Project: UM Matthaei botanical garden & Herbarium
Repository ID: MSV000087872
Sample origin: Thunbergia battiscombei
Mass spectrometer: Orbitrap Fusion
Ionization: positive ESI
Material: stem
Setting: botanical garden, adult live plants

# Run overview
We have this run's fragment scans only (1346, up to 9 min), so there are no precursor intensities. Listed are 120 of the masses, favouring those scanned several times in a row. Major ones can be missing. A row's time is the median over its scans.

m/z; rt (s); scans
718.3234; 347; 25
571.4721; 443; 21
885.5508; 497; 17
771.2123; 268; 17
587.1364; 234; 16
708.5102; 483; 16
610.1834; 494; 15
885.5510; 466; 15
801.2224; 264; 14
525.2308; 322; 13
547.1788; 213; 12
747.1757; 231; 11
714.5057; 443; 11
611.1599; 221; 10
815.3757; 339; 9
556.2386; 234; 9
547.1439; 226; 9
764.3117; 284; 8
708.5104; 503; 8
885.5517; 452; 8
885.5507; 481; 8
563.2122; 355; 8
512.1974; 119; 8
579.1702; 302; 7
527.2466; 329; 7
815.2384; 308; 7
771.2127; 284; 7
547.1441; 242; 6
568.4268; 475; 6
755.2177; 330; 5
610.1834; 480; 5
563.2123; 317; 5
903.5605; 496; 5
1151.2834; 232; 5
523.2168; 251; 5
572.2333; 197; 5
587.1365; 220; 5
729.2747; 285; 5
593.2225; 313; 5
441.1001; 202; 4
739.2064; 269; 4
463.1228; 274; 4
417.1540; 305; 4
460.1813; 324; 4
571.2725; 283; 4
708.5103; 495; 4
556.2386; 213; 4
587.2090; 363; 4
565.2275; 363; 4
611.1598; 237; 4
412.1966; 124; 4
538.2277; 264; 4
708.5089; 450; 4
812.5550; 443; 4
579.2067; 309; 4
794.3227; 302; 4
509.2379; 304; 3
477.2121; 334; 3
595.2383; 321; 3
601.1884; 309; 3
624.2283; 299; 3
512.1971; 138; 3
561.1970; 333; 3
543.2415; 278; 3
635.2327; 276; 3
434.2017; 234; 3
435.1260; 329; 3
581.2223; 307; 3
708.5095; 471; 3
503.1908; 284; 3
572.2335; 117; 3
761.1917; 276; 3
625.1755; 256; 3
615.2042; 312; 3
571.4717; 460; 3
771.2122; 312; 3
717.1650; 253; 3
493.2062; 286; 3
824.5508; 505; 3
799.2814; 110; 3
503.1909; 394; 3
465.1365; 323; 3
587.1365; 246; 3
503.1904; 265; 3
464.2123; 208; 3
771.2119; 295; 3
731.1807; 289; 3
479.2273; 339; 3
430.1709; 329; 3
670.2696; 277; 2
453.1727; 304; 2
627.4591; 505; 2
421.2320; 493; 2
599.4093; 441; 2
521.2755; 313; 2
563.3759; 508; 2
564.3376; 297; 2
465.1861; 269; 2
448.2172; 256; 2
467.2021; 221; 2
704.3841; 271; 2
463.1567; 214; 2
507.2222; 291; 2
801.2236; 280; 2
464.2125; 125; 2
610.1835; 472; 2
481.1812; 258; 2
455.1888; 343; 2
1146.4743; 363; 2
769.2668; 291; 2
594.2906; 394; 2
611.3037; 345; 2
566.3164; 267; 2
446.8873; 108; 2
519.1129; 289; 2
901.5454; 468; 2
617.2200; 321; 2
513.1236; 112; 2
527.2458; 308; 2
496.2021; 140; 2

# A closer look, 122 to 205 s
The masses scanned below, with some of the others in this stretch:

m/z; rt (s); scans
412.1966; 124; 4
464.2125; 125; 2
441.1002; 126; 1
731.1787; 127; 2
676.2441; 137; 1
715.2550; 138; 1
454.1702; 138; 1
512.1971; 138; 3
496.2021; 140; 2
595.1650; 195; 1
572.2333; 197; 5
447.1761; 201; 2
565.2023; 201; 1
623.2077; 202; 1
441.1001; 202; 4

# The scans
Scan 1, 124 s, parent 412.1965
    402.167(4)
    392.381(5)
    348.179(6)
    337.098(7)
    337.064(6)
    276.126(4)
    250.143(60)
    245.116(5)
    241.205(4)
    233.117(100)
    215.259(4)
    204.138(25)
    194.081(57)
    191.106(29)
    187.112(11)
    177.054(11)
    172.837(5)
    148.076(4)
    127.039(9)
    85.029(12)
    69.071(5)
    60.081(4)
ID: C20H30NO8+; most likely C20H29NO8 as [M+H]+. No structure assigned. Confidence 0.98.
Peaks:
  250.143 = C14H20NO3+ (C6H10O5 lost)
  233.117 = C14H17O3+ (C6H13NO5 lost)
  204.138 = C13H18NO+
  194.081 = C10H12NO3+
  191.106 = C12H15O2+
  187.112 = C13H15O+
  177.054 = C10H9O3+
  148.076 = C9H10NO+
  127.039 = C6H7O3+
  85.029 = C4H5O2+
  69.071 = C5H9+

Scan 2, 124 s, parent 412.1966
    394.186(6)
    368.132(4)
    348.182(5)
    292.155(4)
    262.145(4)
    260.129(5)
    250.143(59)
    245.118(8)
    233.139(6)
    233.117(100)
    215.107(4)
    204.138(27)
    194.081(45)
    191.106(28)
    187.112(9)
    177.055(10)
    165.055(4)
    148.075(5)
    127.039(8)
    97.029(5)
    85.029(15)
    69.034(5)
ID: C20H30NO8+; most likely C20H29NO8 as [M+H]+. No structure assigned. Confidence 0.99. Class: Carboxylic acids and derivatives.
Peaks:
  394.186 = C20H28NO7+ (H2O lost)
  292.155 = C16H22NO4+ (C4H8O4 lost)
  260.129 = C15H18NO3+ (C5H12O5 lost)
  250.143 = C14H20NO3+ (C6H10O5 lost)
  245.118 = C15H17O3+ (C5H13NO5 lost)
  233.139 = C11H21O5+ (C9H9NO3 lost)
  233.117 = C14H17O3+ (C6H13NO5 lost)
  204.138 = C13H18NO+
  194.081 = C10H12NO3+
  191.106 = C12H15O2+
  187.112 = C13H15O+
  177.055 = C10H9O3+
  148.075 = C9H10NO+
  127.039 = C6H7O3+
  97.029 = C5H5O2+
  85.029 = C4H5O2+
  69.034 = C4H5O+

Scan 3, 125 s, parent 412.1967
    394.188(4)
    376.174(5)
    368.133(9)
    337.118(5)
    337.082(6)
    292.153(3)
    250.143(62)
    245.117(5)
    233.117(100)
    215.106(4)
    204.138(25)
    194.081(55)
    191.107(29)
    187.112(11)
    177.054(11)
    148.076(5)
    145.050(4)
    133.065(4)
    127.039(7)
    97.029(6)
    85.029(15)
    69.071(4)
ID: C20H30NO8+; most likely C20H29NO8 as [M+H]+. No structure assigned. Confidence 0.98. Class: Carboxylic acids and derivatives.
Peaks:
  250.143 = C14H20NO3+ (C6H10O5 lost)
  245.117 = C15H17O3+ (C5H13NO5 lost)
  233.117 = C14H17O3+ (C6H13NO5 lost)
  204.138 = C13H18NO+
  194.081 = C10H12NO3+
  191.107 = C12H15O2+
  187.112 = C13H15O+
  177.054 = C10H9O3+
  148.076 = C9H10NO+
  145.050 = C6H9O4+
  133.065 = C9H9O+
  127.039 = C6H7O3+
  97.029 = C5H5O2+
  85.029 = C4H5O2+

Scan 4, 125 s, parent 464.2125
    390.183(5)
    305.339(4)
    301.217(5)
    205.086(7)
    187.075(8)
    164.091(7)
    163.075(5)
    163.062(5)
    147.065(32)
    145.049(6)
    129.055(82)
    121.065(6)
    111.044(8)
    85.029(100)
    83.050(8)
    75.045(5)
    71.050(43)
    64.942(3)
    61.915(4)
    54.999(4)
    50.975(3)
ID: C20H34NO11+; most likely C20H30O11 as [M+NH4]+. No structure assigned. Confidence 0.99.
Peaks:
  205.086 = C12H13O3+
  164.091 = C6H14NO4+
  163.075 = C10H11O2+
  147.065 = C6H11O4+
  145.049 = C6H9O4+
  129.055 = C6H9O3+
  121.065 = C8H9O+
  111.044 = C6H7O2+
  85.029 = C4H5O2+
  83.050 = C5H7O+
  75.045 = C3H7O2+
  71.050 = C4H7O+
Candidates for C20H30O11 [M+NH4]+, with the chance of each:
  0.08 crosatoside B, CC1OC(OC2C(OCCc3ccc(O)cc3)OC(CO)C(O)C2O)C(O)C(O)C1O
  0.07 CC1OC(OCC2OC(Oc3ccc(CCO)cc3)C(O)C(O)C2O)C(O)C(O)C1O
  0.05 CC1OC(OCC2OC(OCCc3ccc(O)cc3)C(O)C(O)C2O)C(O)C(O)C1O
  0.80 other

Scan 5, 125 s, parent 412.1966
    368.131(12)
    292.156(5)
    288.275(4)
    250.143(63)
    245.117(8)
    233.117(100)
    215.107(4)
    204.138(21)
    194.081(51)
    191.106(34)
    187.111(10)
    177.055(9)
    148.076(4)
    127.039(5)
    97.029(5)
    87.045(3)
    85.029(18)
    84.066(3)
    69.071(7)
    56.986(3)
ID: C20H30NO8+; most likely C20H29NO8 as [M+H]+. No structure assigned. Confidence 0.99. Class: Carboxylic acids and derivatives.
Peaks:
  250.143 = C14H20NO3+ (C6H10O5 lost)
  245.117 = C15H17O3+ (C5H13NO5 lost)
  233.117 = C14H17O3+ (C6H13NO5 lost)
  215.107 = C14H15O2+ (C6H15NO6 lost)
  204.138 = C13H18NO+
  194.081 = C10H12NO3+
  191.106 = C12H15O2+
  187.111 = C13H15O+
  177.055 = C10H9O3+
  148.076 = C9H10NO+
  127.039 = C6H7O3+
  97.029 = C5H5O2+
  85.029 = C4H5O2+
  69.071 = C5H9+

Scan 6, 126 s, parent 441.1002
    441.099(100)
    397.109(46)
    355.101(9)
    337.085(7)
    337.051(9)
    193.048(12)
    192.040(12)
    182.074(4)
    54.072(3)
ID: C17H22NaO12+; most likely C17H22O12 as [M+Na]+. No structure assigned.

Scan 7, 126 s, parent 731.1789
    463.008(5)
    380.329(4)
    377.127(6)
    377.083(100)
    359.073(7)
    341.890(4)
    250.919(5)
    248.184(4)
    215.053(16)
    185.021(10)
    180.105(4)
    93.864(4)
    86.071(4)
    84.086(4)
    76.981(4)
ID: The ion is C32H36NaO18+. A better scan would help confirm this.

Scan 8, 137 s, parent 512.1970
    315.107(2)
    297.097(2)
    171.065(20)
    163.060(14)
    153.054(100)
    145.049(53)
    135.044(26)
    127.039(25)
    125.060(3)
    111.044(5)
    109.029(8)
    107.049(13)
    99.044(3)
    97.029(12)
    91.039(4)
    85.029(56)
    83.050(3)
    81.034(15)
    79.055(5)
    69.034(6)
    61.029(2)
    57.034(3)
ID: C20H34NO14+; most likely C20H30O14 as [M+NH4]+. No structure assigned. Confidence 0.99.
Peaks:
  171.065 = C8H11O4+
  163.060 = C6H11O5+
  153.054 = C8H9O3+
  145.049 = C6H9O4+
  135.044 = C8H7O2+
  127.039 = C6H7O3+
  111.044 = C6H7O2+
  109.029 = C6H5O2+
  107.049 = C7H7O+
  97.029 = C5H5O2+
  91.039 = C3H7O3+
  85.029 = C4H5O2+
  81.034 = C5H5O+
  79.055 = C6H7+
  69.034 = C4H5O+

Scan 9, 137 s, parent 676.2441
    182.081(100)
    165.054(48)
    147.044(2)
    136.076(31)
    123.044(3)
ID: Precursor ion composition C29H42NO17+; no structure assigned.
Peaks:
  182.081 = C9H12NO3+
  165.054 = C9H9O3+

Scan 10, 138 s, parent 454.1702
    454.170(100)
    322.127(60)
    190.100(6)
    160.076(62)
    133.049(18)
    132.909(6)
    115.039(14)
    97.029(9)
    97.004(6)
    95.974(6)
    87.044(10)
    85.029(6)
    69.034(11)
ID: C21H28NO10+; most likely C21H27NO10 as [M+H]+. No structure assigned. Confidence 0.84.
Peaks:
  454.170 = precursor
  160.076 = C10H10NO+
  133.049 = C5H9O4+
  115.039 = C5H7O3+
  97.029 = C5H5O2+
  87.044 = C4H7O2+
  85.029 = C4H5O2+
  69.034 = C4H5O+

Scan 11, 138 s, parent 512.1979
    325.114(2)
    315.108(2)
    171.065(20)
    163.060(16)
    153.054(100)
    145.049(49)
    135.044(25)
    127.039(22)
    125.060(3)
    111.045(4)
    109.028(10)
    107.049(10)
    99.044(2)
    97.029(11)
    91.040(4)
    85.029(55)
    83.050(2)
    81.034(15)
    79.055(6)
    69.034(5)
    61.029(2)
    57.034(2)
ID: C20H34NO14+; most likely C20H30O14 as [M+NH4]+. No structure assigned. Confidence 0.99.
Peaks:
  171.065 = C8H11O4+
  163.060 = C6H11O5+
  153.054 = C8H9O3+
  145.049 = C6H9O4+
  135.044 = C8H7O2+
  127.039 = C6H7O3+
  111.045 = C6H7O2+
  109.028 = C6H5O2+
  107.049 = C7H7O+
  97.029 = C5H5O2+
  85.029 = C4H5O2+
  81.034 = C5H5O+
  79.055 = C6H7+
  69.034 = C4H5O+

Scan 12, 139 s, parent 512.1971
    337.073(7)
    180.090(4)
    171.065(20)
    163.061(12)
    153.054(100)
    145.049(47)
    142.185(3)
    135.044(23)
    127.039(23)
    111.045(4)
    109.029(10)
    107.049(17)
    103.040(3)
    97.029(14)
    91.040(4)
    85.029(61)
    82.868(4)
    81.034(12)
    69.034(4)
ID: C20H34NO14+; most likely C20H30O14 as [M+NH4]+. No structure assigned. Confidence 0.99.
Peaks:
  171.065 = C8H11O4+
  163.061 = C6H11O5+
  153.054 = C8H9O3+
  145.049 = C6H9O4+
  135.044 = C8H7O2+
  127.039 = C6H7O3+
  111.045 = C6H7O2+
  109.029 = C6H5O2+
  107.049 = C7H7O+
  97.029 = C5H5O2+
  91.040 = C3H7O3+
  85.029 = C4H5O2+
  81.034 = C5H5O+
  69.034 = C4H5O+

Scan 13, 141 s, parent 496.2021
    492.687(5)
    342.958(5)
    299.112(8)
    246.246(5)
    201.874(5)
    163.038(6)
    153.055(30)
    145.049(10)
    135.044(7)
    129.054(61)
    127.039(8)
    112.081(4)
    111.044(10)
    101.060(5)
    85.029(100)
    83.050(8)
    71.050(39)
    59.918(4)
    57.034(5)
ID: C20H34NO13+; most likely C20H30O13 as [M+NH4]+. No structure assigned. Confidence 0.97. Class: Organooxygen compounds.
Peaks:
  153.055 = C8H9O3+
  145.049 = C6H9O4+
  135.044 = C8H7O2+
  129.054 = C6H9O3+
  127.039 = C6H7O3+
  111.044 = C6H7O2+
  101.060 = C5H9O2+
  85.029 = C4H5O2+
  83.050 = C5H7O+
  71.050 = C4H7O+
  57.034 = C3H5O+

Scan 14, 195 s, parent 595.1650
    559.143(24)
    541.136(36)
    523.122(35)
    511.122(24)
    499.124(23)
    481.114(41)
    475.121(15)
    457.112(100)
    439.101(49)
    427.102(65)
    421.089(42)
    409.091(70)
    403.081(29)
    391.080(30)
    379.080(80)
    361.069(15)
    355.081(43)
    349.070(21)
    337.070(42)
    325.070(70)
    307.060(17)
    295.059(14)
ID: Vicenin 2, C27H30O15, [M+H]+, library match (level 2). SMILES O=c1cc(-c2ccc(O)cc2)oc2c(C3OC(CO)C(O)C(O)C3O)c(O)c(C3OC(CO)C(O)C(O)C3O)c(O)c12 The isomer 5,7-dihydroxy-3-(4-hydroxyphenyl)-6,8-bis[3,4,5-trihydroxy-6-(hydroxymethyl)oxan-2-yl]chromen-4-one (O=c1c(-c2ccc(O)cc2)coc2c(C3OC(CO)C(O)C(O)C3O)c(O)c(C3OC(CO)C(O)C(O)C3O)c(O)c12) fits about as well. Compound class: Flavonoids.
Peaks:
  541.136 = C27H25O12+ (3 H2O lost)
  499.124 = C25H23O11+
  481.114 = C25H21O10+
  457.112 = C23H21O10+ (C4H10O5 lost)
  427.102 = C22H19O9+ (C5H12O6 lost)
  355.081 = C19H15O7+
  325.070 = C18H13O6+
  307.060 = C18H11O5+

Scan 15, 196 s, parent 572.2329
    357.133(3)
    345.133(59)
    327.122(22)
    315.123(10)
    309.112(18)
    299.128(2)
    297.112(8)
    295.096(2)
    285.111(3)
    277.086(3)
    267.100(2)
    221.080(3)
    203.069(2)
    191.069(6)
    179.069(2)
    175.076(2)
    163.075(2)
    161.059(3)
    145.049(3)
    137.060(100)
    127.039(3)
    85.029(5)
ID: C26H38NO13+; most likely C26H34O13 as [M+NH4]+. No structure assigned. Confidence 0.99.
Peaks:
  345.133 = C19H21O6+
  315.123 = C18H19O5+
  309.112 = C19H17O4+
  297.112 = C18H17O4+
  137.060 = C8H9O2+
  85.029 = C4H5O2+
Candidates for C26H34O13 [M+NH4]+, with the chance of each:
  0.06 COc1cc(C2OCC(O)(Cc3ccc(OC4OC(CO)C(O)C(O)C4O)c(OC)c3)C2(O)CO)ccc1O
  0.04 COc1cc(CC2(O)COC(c3ccc(OC4OC(CO)C(O)C(O)C4O)c(OC)c3)C2(O)CO)ccc1O
  0.90 other

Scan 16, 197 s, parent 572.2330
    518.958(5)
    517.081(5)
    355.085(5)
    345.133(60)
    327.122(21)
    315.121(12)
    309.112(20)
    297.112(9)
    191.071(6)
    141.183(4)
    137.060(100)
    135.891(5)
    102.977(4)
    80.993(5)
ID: C26H38NO13+; most likely C26H34O13 as [M+NH4]+. No structure assigned. Confidence 0.97.
Peaks:
  345.133 = C19H21O6+
  309.112 = C19H17O4+
  297.112 = C18H17O4+
  191.071 = C11H11O3+
  137.060 = C8H9O2+
Candidates for C26H34O13 [M+NH4]+, with the chance of each:
  0.06 COc1cc(C2OCC(O)(Cc3ccc(OC4OC(CO)C(O)C(O)C4O)c(OC)c3)C2(O)CO)ccc1O
  0.04 COc1cc(CC2(O)COC(c3ccc(OC4OC(CO)C(O)C(O)C4O)c(OC)c3)C2(O)CO)ccc1O
  0.90 other

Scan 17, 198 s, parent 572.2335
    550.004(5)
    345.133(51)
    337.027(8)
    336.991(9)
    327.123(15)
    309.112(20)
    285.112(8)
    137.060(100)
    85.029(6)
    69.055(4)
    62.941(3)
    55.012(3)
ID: C26H38NO13+; most likely C26H34O13 as [M+NH4]+. No structure assigned. Confidence 0.96.
Peaks:
  345.133 = C19H21O6+
  309.112 = C19H17O4+
  285.112 = C17H17O4+
  137.060 = C8H9O2+
  85.029 = C4H5O2+
Candidates for C26H34O13 [M+NH4]+, with the chance of each:
  0.06 COc1cc(C2OCC(O)(Cc3ccc(OC4OC(CO)C(O)C(O)C4O)c(OC)c3)C2(O)CO)ccc1O
  0.04 COc1cc(CC2(O)COC(c3ccc(OC4OC(CO)C(O)C(O)C4O)c(OC)c3)C2(O)CO)ccc1O
  0.90 other

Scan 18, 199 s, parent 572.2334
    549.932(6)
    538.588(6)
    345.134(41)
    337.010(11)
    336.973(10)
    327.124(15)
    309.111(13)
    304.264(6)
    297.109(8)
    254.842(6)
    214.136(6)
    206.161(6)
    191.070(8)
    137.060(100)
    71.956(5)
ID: C26H38NO13+; most likely C26H34O13 as [M+NH4]+. No structure assigned. Confidence 0.95.
Peaks:
  345.134 = C19H21O6+
  309.111 = C19H17O4+
  304.264 = C20H34NO+
  191.070 = C11H11O3+
  137.060 = C8H9O2+
Candidates for C26H34O13 [M+NH4]+, with the chance of each:
  0.06 COc1cc(C2OCC(O)(Cc3ccc(OC4OC(CO)C(O)C(O)C4O)c(OC)c3)C2(O)CO)ccc1O
  0.04 COc1cc(CC2(O)COC(c3ccc(OC4OC(CO)C(O)C(O)C4O)c(OC)c3)C2(O)CO)ccc1O
  0.90 other

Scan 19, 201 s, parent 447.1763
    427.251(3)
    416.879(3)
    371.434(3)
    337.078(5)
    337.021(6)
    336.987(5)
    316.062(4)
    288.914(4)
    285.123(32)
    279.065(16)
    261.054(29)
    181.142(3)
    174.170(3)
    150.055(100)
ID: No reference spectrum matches. No confident formula. Mass differences fit C6H10O5 to 285.123. Fragments with one fitting formula: 150.055 C8H8NO2+.

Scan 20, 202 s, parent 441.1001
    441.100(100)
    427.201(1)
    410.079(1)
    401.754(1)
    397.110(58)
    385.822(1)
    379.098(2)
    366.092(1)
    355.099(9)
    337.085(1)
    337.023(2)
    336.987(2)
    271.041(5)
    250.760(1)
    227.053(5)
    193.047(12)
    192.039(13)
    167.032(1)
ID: C17H22NaO12+; most likely C17H22O12 as [M+Na]+. No structure assigned. Confidence 0.99. Class: Organooxygen compounds.
Peaks:
  441.100 = precursor
  397.110 = C16H22NaO10+ (CO2 lost)
  227.053 = C8H12NaO6+
  193.047 = C8H10NaO4+
  192.039 = C8H9NaO4+•
Candidates for C17H22O12 [M+Na]+, with the chance of each:
  0.13 COc1cc(O)cc(OC)c1OC1OC(COC(=O)CC(=O)O)C(O)C(O)C1O (in silico)
  0.11 COc1cc(OC2OC(COC(=O)CC(=O)O)C(O)C(O)C2O)cc(OC)c1O (in silico)
  0.76 other

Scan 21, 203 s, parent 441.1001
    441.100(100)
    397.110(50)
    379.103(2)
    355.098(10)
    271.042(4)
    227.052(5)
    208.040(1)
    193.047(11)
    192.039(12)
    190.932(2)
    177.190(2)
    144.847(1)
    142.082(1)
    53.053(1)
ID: C17H22NaO12+; most likely C17H22O12 as [M+Na]+. No structure assigned. Confidence 0.99. Class: Organooxygen compounds.
Peaks:
  441.100 = precursor
  397.110 = C16H22NaO10+ (CO2 lost)
  271.042 = C9H12NaO8+ (C8H10O4 lost)
  227.052 = C8H12NaO6+
  193.047 = C8H10NaO4+
  192.039 = C8H9NaO4+•
Candidates for C17H22O12 [M+Na]+, with the chance of each:
  0.13 COc1cc(O)cc(OC)c1OC1OC(COC(=O)CC(=O)O)C(O)C(O)C1O (in silico)
  0.11 COc1cc(OC2OC(COC(=O)CC(=O)O)C(O)C(O)C2O)cc(OC)c1O (in silico)
  0.76 other

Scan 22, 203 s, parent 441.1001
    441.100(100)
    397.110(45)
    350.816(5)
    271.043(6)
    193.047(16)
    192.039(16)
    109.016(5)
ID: C17H22NaO12+; most likely C17H22O12 as [M+Na]+. No structure assigned. Confidence 0.97. Class: Organooxygen compounds.
Peaks:
  441.100 = precursor
  397.110 = C16H22NaO10+ (CO2 lost)
  271.043 = C9H12NaO8+ (C8H10O4 lost)
  193.047 = C8H10NaO4+
  192.039 = C8H9NaO4+•
Candidates for C17H22O12 [M+Na]+, with the chance of each:
  0.13 COc1cc(O)cc(OC)c1OC1OC(COC(=O)CC(=O)O)C(O)C(O)C1O (in silico)
  0.11 COc1cc(OC2OC(COC(=O)CC(=O)O)C(O)C(O)C2O)cc(OC)c1O (in silico)
  0.76 other

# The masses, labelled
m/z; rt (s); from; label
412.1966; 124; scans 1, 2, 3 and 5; probably C20H29NO8 [M+H]+
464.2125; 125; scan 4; probably C20H30O11 [M+NH4]+
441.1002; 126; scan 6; probably C17H22O12 [M+Na]+
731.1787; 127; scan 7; probably C32H36NaO18+
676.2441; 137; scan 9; C29H42NO17+
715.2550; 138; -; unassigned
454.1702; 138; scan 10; probably C21H27NO10 [M+H]+
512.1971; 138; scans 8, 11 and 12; probably C20H30O14 [M+NH4]+
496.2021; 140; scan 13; probably C20H30O13 [M+NH4]+
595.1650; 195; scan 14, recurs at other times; putatively Vicenin 2 or an isomer, C27H30O15 [M+H]+ (perhaps background, or a peak's tail)
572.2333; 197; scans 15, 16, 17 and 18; probably C26H34O13 [M+NH4]+
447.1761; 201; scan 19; unassigned
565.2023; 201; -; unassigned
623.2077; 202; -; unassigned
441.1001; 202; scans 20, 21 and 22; probably C17H22O12 [M+Na]+